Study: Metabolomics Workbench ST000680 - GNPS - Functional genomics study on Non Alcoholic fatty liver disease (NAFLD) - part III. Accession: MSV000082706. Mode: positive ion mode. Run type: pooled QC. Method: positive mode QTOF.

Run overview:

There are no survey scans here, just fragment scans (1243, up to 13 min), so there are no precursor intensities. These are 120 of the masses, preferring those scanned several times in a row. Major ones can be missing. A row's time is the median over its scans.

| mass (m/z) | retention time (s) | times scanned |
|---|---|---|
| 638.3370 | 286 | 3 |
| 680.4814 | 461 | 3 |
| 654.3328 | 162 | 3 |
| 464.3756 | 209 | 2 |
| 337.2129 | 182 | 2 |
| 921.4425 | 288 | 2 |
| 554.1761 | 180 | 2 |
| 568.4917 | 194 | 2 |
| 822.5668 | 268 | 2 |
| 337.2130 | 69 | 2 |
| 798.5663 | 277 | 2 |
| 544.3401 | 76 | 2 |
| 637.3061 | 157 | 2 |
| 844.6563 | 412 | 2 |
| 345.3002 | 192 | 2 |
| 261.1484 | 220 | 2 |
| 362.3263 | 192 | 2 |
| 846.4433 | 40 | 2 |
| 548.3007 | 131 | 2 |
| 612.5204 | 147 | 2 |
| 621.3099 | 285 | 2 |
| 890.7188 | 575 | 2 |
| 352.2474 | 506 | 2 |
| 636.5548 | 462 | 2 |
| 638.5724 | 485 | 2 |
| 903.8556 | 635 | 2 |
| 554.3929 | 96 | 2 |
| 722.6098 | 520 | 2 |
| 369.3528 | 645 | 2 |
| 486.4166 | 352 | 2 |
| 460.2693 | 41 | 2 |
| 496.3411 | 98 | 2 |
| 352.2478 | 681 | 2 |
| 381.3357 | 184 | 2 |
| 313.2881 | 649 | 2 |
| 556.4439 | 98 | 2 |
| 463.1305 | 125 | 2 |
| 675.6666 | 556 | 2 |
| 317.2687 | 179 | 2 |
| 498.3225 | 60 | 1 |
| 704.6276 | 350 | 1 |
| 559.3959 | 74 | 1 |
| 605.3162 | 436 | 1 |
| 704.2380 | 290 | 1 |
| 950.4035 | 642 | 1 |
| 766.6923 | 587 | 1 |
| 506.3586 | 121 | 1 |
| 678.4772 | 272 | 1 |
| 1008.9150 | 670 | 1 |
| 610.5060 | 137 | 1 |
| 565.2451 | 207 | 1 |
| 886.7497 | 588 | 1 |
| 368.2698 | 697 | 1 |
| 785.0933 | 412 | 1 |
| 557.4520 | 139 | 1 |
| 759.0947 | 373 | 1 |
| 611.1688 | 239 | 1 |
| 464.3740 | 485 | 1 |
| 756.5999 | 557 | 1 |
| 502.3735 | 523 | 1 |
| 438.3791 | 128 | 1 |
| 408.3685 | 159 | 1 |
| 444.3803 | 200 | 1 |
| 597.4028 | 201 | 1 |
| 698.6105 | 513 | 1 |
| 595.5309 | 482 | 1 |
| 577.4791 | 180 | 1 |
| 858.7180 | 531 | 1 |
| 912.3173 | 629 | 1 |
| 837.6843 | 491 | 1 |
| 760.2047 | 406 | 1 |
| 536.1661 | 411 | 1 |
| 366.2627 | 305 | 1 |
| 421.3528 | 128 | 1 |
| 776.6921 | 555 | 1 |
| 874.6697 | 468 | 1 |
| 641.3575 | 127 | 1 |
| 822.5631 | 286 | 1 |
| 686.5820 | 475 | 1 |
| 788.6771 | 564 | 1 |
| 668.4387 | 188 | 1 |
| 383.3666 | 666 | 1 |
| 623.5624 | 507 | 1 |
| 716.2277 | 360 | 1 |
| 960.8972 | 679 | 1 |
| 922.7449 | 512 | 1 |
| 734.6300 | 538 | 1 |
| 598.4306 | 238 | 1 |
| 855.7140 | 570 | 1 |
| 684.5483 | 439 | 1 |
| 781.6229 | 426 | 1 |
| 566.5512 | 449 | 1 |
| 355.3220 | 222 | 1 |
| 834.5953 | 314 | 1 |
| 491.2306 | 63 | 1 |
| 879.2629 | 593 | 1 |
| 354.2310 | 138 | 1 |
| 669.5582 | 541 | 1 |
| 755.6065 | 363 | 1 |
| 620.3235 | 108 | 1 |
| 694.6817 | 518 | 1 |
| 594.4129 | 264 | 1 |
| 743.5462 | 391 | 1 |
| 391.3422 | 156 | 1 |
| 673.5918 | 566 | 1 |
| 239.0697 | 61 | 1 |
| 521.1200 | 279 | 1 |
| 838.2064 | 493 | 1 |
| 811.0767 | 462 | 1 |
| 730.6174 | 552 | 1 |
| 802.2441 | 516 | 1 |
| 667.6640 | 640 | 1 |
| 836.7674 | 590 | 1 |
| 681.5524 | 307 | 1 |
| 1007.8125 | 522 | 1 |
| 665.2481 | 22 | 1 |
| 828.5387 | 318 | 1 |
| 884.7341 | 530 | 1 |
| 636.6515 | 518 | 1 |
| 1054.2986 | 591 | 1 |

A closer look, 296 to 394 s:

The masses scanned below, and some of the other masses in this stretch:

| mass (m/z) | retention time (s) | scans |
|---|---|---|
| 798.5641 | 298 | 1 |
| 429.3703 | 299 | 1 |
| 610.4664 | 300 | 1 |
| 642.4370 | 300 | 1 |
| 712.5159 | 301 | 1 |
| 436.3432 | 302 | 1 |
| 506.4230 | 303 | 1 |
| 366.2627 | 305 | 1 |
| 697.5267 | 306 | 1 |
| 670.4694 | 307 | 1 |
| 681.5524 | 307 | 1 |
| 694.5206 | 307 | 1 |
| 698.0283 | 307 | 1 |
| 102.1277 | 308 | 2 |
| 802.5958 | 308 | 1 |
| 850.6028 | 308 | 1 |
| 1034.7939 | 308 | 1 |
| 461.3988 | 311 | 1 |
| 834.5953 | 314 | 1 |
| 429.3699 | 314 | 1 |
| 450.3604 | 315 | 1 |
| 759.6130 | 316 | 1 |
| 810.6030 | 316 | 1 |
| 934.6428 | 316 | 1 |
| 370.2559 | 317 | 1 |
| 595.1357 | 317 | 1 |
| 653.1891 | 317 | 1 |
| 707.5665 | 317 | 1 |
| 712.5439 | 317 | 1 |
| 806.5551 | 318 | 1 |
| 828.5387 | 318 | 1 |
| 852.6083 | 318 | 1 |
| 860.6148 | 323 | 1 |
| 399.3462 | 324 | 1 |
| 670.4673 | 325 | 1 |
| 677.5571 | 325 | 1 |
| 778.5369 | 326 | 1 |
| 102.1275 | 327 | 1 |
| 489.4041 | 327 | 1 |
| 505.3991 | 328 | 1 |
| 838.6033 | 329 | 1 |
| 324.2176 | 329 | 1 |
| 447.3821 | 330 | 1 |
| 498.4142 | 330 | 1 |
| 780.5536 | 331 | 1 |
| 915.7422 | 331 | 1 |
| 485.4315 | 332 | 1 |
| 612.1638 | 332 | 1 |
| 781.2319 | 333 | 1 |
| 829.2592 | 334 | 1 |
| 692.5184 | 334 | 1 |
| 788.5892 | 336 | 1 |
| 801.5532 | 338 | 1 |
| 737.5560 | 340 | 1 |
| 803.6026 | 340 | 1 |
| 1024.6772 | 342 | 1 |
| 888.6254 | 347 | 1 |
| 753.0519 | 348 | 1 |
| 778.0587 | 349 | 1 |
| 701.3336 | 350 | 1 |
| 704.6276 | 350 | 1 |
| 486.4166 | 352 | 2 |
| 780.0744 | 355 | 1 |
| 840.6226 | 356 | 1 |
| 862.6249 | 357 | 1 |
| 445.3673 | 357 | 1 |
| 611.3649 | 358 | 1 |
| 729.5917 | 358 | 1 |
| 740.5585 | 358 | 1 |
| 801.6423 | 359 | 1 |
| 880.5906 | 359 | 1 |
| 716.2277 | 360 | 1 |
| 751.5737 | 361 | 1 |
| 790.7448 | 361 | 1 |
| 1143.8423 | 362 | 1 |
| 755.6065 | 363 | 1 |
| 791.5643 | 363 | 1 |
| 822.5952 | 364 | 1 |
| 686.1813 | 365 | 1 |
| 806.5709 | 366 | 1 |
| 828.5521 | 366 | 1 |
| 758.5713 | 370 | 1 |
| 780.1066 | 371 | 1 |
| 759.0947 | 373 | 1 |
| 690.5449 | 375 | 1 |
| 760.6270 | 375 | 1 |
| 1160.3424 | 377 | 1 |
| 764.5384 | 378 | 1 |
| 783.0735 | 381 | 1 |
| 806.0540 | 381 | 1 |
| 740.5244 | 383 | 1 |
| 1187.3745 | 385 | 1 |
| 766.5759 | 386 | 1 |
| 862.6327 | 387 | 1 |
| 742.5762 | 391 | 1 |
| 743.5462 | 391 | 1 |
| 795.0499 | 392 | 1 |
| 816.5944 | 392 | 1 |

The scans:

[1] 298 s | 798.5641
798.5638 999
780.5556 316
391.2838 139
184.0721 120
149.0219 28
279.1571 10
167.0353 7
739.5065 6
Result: Ion C44H81NO9P+, likely [M+H]+ of C44H80NO9P; structure open. Estimated probability 0.91. Likely class: Glycerophospholipids.
Peak formulas, by exact mass: 798.5638 precursor; 780.5556 C44H79NO8P+ (H2O lost); 391.2838 C24H39O4+; 184.0721 C5H15NO4P+

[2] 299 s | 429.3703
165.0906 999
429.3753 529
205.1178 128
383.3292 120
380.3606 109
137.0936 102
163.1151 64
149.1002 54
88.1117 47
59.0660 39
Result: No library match. Ranked ion formulas (unconfirmed): C24H49N2O4+, score 0.15.

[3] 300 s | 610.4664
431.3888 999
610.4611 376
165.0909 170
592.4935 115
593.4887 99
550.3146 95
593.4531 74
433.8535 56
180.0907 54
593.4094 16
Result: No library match. Ranked ion formulas (unconfirmed): C35H64NO7+, score 0.11.

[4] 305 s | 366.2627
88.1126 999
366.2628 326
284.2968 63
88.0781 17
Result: Ion formula probably C21H36NO4+. This scan alone may not settle the call. Estimated probability 0.64.
Peak formulas, by exact mass: 366.2628 precursor; 88.1126 C5H14N+

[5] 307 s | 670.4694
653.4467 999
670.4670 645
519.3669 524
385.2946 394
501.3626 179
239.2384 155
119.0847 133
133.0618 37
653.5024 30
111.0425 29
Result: Ion formula probably C40H64NO7+. Estimated probability 0.62.
Peak formulas, by exact mass: 670.4670 precursor; 519.3669 C31H51O6+; 385.2946 C22H41O5+; 119.0847 C9H11+

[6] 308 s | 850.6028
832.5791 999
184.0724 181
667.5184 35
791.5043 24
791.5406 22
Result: Likely the lipid PC 40:6;O (C48H84NO9P, [M+H]+). Estimated probability 0.86.
Peak formulas, by exact mass: 832.5791 C48H83NO8P+ (H2O lost); 184.0724 C5H15NO4P+

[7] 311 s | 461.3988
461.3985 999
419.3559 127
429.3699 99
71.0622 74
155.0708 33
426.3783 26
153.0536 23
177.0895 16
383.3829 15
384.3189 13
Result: Ion formula probably C30H53O3+. This spectrum alone may not be enough to confirm it.

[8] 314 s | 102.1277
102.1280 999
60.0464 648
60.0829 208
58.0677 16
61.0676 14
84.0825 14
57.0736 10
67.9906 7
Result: Ion formula probably C6H16N+.

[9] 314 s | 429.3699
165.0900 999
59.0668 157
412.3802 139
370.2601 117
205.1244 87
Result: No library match. Ranked ion formulas (unconfirmed): C24H49N2O4+, score 0.20.

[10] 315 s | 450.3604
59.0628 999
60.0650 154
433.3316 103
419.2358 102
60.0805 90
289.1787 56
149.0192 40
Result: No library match. No formula scored well. Precursor loses NH3 to 433.3316. Low-mass fragments fit 60.0805 C3H10N+.

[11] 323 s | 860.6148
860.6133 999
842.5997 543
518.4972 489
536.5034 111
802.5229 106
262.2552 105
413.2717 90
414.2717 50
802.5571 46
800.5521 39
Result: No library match. No formula scored well. Precursor loses H2O to 842.5997, C12H20O10 to 536.5034.

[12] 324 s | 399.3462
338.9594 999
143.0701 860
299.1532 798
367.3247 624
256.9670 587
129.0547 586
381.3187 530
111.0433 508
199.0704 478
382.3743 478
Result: The ion is C24H47O4+.

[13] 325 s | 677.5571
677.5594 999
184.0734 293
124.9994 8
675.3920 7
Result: Ion C37H78N2O6P+, likely [M+H]+ of C37H77N2O6P; structure open. Estimated probability 0.93. Likely class: Sphingolipids.
Peak formulas, by exact mass: 677.5594 precursor; 184.0734 C5H15NO4P+

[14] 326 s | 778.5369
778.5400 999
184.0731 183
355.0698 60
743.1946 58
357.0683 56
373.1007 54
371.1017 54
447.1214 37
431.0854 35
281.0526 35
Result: [M+H]+ of PC 36:6, C44H76NO8P (rule-based lipid annotation).
Peak formulas, by exact mass: 778.5400 precursor; 371.1017 C20H20O5P+; 184.0731 C5H15NO4P+

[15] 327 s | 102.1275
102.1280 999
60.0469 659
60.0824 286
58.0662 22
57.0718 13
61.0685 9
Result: Ion formula probably C6H16N+.

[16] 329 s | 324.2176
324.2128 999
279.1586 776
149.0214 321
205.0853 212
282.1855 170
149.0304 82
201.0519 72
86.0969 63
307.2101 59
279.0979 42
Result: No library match. No formula scored well. Precursor loses C2H7N to 279.1586. Low-mass fragments fit 86.0969 C5H12N+.

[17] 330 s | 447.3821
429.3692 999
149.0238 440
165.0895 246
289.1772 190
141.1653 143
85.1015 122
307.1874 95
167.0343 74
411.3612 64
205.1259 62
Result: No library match. No formula scored well. Precursor loses H2O to 429.3692. Low-mass fragments fit 85.1015 C6H13+.

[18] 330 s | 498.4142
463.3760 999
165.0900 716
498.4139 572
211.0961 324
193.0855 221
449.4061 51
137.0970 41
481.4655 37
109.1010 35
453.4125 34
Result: Ion C29H56NO5+, likely [M+NH4]+ of C29H52O5; structure open. Estimated probability 0.98.
Peak formulas, by exact mass: 498.4139 precursor; 463.3760 C29H51O4+ (H2O + NH3 lost); 211.0961 C11H15O4+; 193.0855 C11H13O3+; 165.0900 C10H13O2+

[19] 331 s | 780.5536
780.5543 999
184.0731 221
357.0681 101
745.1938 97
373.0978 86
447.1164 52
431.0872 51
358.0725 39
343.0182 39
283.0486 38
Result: Fragments are those of a phosphatidylcholine. Mass fits PC 36:5, C44H78NO8P, as [M+H]+.
Peak formulas, by exact mass: 780.5543 precursor; 184.0731 C5H15NO4P+

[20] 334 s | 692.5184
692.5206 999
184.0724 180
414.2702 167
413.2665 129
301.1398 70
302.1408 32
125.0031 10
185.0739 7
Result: A weak lead: PC 29:0, C37H74NO8P, [M+H]+. Estimated probability 0.65.
Peak formulas, by exact mass: 692.5206 precursor; 413.2665 C19H42O7P+; 301.1398 C11H26O7P+; 184.0724 C5H15NO4P+

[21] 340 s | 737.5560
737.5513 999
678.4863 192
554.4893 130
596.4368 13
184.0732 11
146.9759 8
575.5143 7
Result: Ion C40H79N2NaO6P+, likely [M+Na]+ of C40H79N2O6P; structure open. Estimated probability 0.99.
Peak formulas, by exact mass: 737.5513 precursor; 678.4863 C37H70NNaO6P+ (C3H9N lost)

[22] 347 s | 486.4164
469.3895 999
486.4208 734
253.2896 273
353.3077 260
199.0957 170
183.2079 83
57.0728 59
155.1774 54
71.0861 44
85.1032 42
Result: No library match. Ranked ion formulas (unconfirmed): C28H56NO5+, score 0.94. The first would be C28H52O5 as [M+NH4]+. Assuming C28H56NO5+: fragments: 469.3895 C28H53O5+, 253.2896 C18H37+, 199.0957 C10H15O4+, 71.0861 C5H11+. Precursor loses NH3 to 469.3895.

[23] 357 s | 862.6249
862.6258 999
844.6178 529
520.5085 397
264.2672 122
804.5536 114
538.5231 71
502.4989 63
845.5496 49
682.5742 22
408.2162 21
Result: Level 3: C46H87NO13 | [M+H]+ | Hex2Cer 18:1;O2/16:0 or isomer.
Peak formulas, by exact mass: 862.6258 precursor; 844.6178 C46H86NO12+ (H2O lost); 520.5085 C34H66NO2+; 502.4989 C34H64NO+; 264.2672 C18H34N+

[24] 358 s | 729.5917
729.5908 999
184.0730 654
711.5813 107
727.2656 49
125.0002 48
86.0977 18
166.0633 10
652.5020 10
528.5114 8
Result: [M+H]+ of SM 36:2;O2, C41H81N2O6P (rule-based lipid annotation).
Peak formulas, by exact mass: 729.5908 precursor; 711.5813 C41H80N2O5P+ (H2O lost); 184.0730 C5H15NO4P+; 125.0002 C2H6O4P+

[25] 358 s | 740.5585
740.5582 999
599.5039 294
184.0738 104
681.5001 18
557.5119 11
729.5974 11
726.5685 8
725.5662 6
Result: The ion is C42H79NO7P+. Estimated probability 0.91.
Peak formulas, by exact mass: 740.5582 precursor; 599.5039 C39H67O4+; 184.0738 C5H15NO4P+

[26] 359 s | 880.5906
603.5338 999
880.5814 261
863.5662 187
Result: Ion C45H87NO13P+, likely [M+NH4]+ of C45H83O13P; structure open. Estimated probability 1.00.
Peak formulas, by exact mass: 880.5814 precursor; 863.5662 C45H84O13P+ (NH3 lost); 603.5338 C39H71O4+

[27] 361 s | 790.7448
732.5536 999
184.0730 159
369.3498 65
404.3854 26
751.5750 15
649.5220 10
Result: Ion formula probably C54H96NO2+. Much of the strong signal is not assigned to this ion.

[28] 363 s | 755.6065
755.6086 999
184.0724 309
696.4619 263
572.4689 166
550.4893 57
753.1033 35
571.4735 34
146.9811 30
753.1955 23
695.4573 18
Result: Ion C43H84N2O6P+, likely [M+H]+ of C43H83N2O6P; structure open. Estimated probability 0.95. Likely class: Sphingolipids.
Peak formulas, by exact mass: 755.6086 precursor; 184.0724 C5H15NO4P+

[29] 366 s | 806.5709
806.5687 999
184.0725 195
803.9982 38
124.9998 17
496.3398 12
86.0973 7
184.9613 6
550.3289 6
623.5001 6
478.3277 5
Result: Lipid: PC 38:6 (C46H80NO8P, [M+H]+). Sum composition; the individual chains are not resolved.
Peak formulas, by exact mass: 806.5687 precursor; 184.0725 C5H15NO4P+; 124.9998 C2H6O4P+

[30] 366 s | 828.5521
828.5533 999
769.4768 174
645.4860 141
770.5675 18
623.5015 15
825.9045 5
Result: Comes out with scan 29, and the two masses fit one molecule, C46H80NO8P, as [M+H]+ there and [M+Na]+ here. That would make the ion C46H80NNaO8P+.
Peak formulas, by exact mass: 828.5533 precursor; 769.4768 C43H71NaO8P+ (C3H9N lost)

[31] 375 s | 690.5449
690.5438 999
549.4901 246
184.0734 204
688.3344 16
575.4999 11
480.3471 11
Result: [M+H]+ of PC O-30:1, C38H76NO7P (rule-based lipid annotation).
Peak formulas, by exact mass: 690.5438 precursor; 575.4999 C37H67O4+; 549.4901 C35H65O4+; 480.3471 C24H51NO6P+; 184.0734 C5H15NO4P+

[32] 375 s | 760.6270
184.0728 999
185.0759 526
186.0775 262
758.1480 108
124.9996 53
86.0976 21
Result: Lipid: PC O-35:1 (C43H86NO7P, [M+H]+). Only the total of carbons and double bonds is known.
Peak formulas, by exact mass: 184.0728 C5H15NO4P+; 124.9996 C2H6O4P+

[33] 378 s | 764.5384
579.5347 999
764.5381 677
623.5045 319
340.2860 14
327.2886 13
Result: Lipid PS 34:0 (C40H78NO10P, [M+H]+); chains and positions are not fixed. Estimated probability 0.99.
Peak formulas, by exact mass: 764.5381 precursor; 623.5045 C37H70NO4P+•; 579.5347 C37H71O4+

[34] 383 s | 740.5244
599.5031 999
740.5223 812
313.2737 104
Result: The ion is C41H75NO8P+. Estimated probability 1.00.
Peak formulas, by exact mass: 740.5223 precursor; 599.5031 C39H67O4+; 313.2737 C19H37O3+

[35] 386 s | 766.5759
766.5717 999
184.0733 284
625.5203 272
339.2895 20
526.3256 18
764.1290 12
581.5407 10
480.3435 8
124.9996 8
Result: ether phosphatidylcholine; PC O-36:5; C44H80NO7P; [M+H]+.
Peak formulas, by exact mass: 766.5717 precursor; 625.5203 C41H69O4+; 526.3256 C28H49NO6P+; 339.2895 C21H39O3+; 184.0733 C5H15NO4P+

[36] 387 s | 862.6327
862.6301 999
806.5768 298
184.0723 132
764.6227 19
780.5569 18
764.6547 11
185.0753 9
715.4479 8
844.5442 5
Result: Ion formula probably C50H89NO8P+. Estimated probability 0.68.
Peak formulas, by exact mass: 862.6301 precursor; 806.5768 C47H83O8P+•; 780.5569 C44H79NO8P+ (C6H10 lost); 184.0723 C5H15NO4P+

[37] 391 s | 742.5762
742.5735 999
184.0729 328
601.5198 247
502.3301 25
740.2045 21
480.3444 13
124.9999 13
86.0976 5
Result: Level 3: PC O-34:3 | C42H80NO7P | [M+H]+.
Peak formulas, by exact mass: 742.5735 precursor; 601.5198 C39H69O4+; 502.3301 C26H49NO6P+; 480.3444 C24H51NO6P+; 184.0729 C5H15NO4P+

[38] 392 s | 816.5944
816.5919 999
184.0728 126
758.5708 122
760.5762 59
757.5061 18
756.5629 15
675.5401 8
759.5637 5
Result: Ion formula probably C46H84NNaO7P+. Estimated probability 0.76.
Peak formulas, by exact mass: 816.5919 precursor; 756.5629 C44H80NNaO5P+ (C2H4O2 lost)

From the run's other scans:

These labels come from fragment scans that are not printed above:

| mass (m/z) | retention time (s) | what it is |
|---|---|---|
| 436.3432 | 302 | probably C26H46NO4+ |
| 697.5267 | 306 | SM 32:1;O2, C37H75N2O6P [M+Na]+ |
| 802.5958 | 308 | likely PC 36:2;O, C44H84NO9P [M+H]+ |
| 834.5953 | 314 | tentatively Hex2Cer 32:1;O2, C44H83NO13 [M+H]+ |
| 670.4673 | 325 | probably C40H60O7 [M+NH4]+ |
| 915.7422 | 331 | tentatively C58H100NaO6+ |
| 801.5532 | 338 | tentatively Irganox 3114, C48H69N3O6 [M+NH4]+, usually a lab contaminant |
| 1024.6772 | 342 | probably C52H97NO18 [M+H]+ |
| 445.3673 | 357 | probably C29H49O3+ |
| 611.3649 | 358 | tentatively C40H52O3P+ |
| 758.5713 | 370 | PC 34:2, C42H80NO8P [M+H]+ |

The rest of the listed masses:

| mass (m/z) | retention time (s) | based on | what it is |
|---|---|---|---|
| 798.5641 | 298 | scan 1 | probably C44H80NO9P [M+H]+ |
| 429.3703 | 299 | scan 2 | no label |
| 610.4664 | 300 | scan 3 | no label |
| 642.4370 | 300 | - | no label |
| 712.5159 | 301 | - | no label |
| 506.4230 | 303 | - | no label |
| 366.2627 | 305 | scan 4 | tentatively C21H36NO4+ |
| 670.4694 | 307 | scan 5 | tentatively C40H64NO7+ |
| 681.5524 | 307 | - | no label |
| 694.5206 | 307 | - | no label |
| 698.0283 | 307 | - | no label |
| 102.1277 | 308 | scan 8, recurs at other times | tentatively C6H16N+ (perhaps background, or a peak's tail) |
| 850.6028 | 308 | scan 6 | likely PC 40:6;O, C48H84NO9P [M+H]+ |
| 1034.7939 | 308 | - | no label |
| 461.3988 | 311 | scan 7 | tentatively C30H53O3+ |
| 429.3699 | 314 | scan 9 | no label |
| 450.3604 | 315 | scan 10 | no label |
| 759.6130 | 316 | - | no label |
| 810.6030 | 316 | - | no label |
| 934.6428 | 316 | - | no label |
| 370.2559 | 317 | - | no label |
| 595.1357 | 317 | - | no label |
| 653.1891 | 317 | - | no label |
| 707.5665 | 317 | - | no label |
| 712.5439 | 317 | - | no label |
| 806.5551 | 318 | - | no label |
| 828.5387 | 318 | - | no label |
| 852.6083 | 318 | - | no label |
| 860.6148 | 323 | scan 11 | no label |
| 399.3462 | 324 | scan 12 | probably C24H47O4+ |
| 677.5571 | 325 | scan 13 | probably C37H77N2O6P [M+H]+ |
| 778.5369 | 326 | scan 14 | PC 36:6, C44H76NO8P [M+H]+ |
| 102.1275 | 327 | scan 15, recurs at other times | tentatively C6H16N+ (perhaps background, or a peak's tail) |
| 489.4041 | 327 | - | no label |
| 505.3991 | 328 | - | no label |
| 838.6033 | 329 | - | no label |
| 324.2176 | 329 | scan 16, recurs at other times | no label (perhaps background, or a peak's tail) |
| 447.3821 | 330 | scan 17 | no label |
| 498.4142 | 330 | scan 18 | probably C29H52O5 [M+NH4]+ |
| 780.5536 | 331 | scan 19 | PC 36:5, C44H78NO8P [M+H]+ |
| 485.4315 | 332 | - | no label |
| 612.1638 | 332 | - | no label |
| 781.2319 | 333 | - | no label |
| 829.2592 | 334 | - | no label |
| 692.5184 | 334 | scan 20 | tentatively PC 29:0, C37H74NO8P [M+H]+ |
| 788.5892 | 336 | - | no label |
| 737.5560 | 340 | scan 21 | probably C40H79N2O6P [M+Na]+ |
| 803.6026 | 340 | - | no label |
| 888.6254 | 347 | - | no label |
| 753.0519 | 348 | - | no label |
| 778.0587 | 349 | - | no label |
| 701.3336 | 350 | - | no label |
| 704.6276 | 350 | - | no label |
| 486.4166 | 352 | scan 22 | no label |
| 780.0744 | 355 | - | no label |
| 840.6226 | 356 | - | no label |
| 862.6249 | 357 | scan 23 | tentatively Hex2Cer 18:1;O2/16:0 or an isomer, C46H87NO13 [M+H]+ |
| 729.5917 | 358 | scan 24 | SM 36:2;O2, C41H81N2O6P [M+H]+ |
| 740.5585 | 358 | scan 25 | C42H79NO7P+ |
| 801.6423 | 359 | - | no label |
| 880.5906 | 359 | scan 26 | probably C45H83O13P [M+NH4]+ |
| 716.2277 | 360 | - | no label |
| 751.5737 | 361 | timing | probably [M+Na]+ of the molecule that gives 729.5917 (SM 36:2;O2) |
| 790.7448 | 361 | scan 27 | tentatively C54H96NO2+ (the spectrum may be mixed) |
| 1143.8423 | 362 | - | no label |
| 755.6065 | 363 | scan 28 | probably C43H83N2O6P [M+H]+ |
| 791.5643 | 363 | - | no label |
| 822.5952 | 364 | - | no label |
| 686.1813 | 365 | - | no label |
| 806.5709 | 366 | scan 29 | PC 38:6, C46H80NO8P [M+H]+ |
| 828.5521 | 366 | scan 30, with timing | probably [M+Na]+ of the molecule that gives 806.5709 (PC 38:6) |
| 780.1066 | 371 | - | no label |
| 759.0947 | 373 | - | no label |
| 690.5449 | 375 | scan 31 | PC O-30:1, C38H76NO7P [M+H]+ |
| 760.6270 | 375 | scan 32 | PC O-35:1, C43H86NO7P [M+H]+ |
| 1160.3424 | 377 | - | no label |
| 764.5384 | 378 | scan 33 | PS 34:0, C40H78NO10P [M+H]+ |
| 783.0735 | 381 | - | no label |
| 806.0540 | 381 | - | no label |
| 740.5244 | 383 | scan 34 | C41H75NO8P+ |
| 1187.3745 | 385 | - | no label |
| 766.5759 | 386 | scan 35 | PC O-36:5, C44H80NO7P [M+H]+ |
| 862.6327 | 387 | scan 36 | tentatively C50H89NO8P+ |
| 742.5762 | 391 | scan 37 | PC O-34:3, C42H80NO7P [M+H]+ |
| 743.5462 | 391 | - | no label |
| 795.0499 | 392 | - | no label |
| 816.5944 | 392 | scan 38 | tentatively C46H84NNaO7P+ |

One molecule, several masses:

- At 358 s, 2 masses probably come from one molecule, SM 36:2;O2 (C41H81N2O6P): 729.5917 [M+H]+ and 751.5737 [M+Na]+.
- At 366 s, 2 masses probably come from one molecule, PC 38:6 (C46H80NO8P): 806.5709 [M+H]+ and 828.5521 [M+Na]+.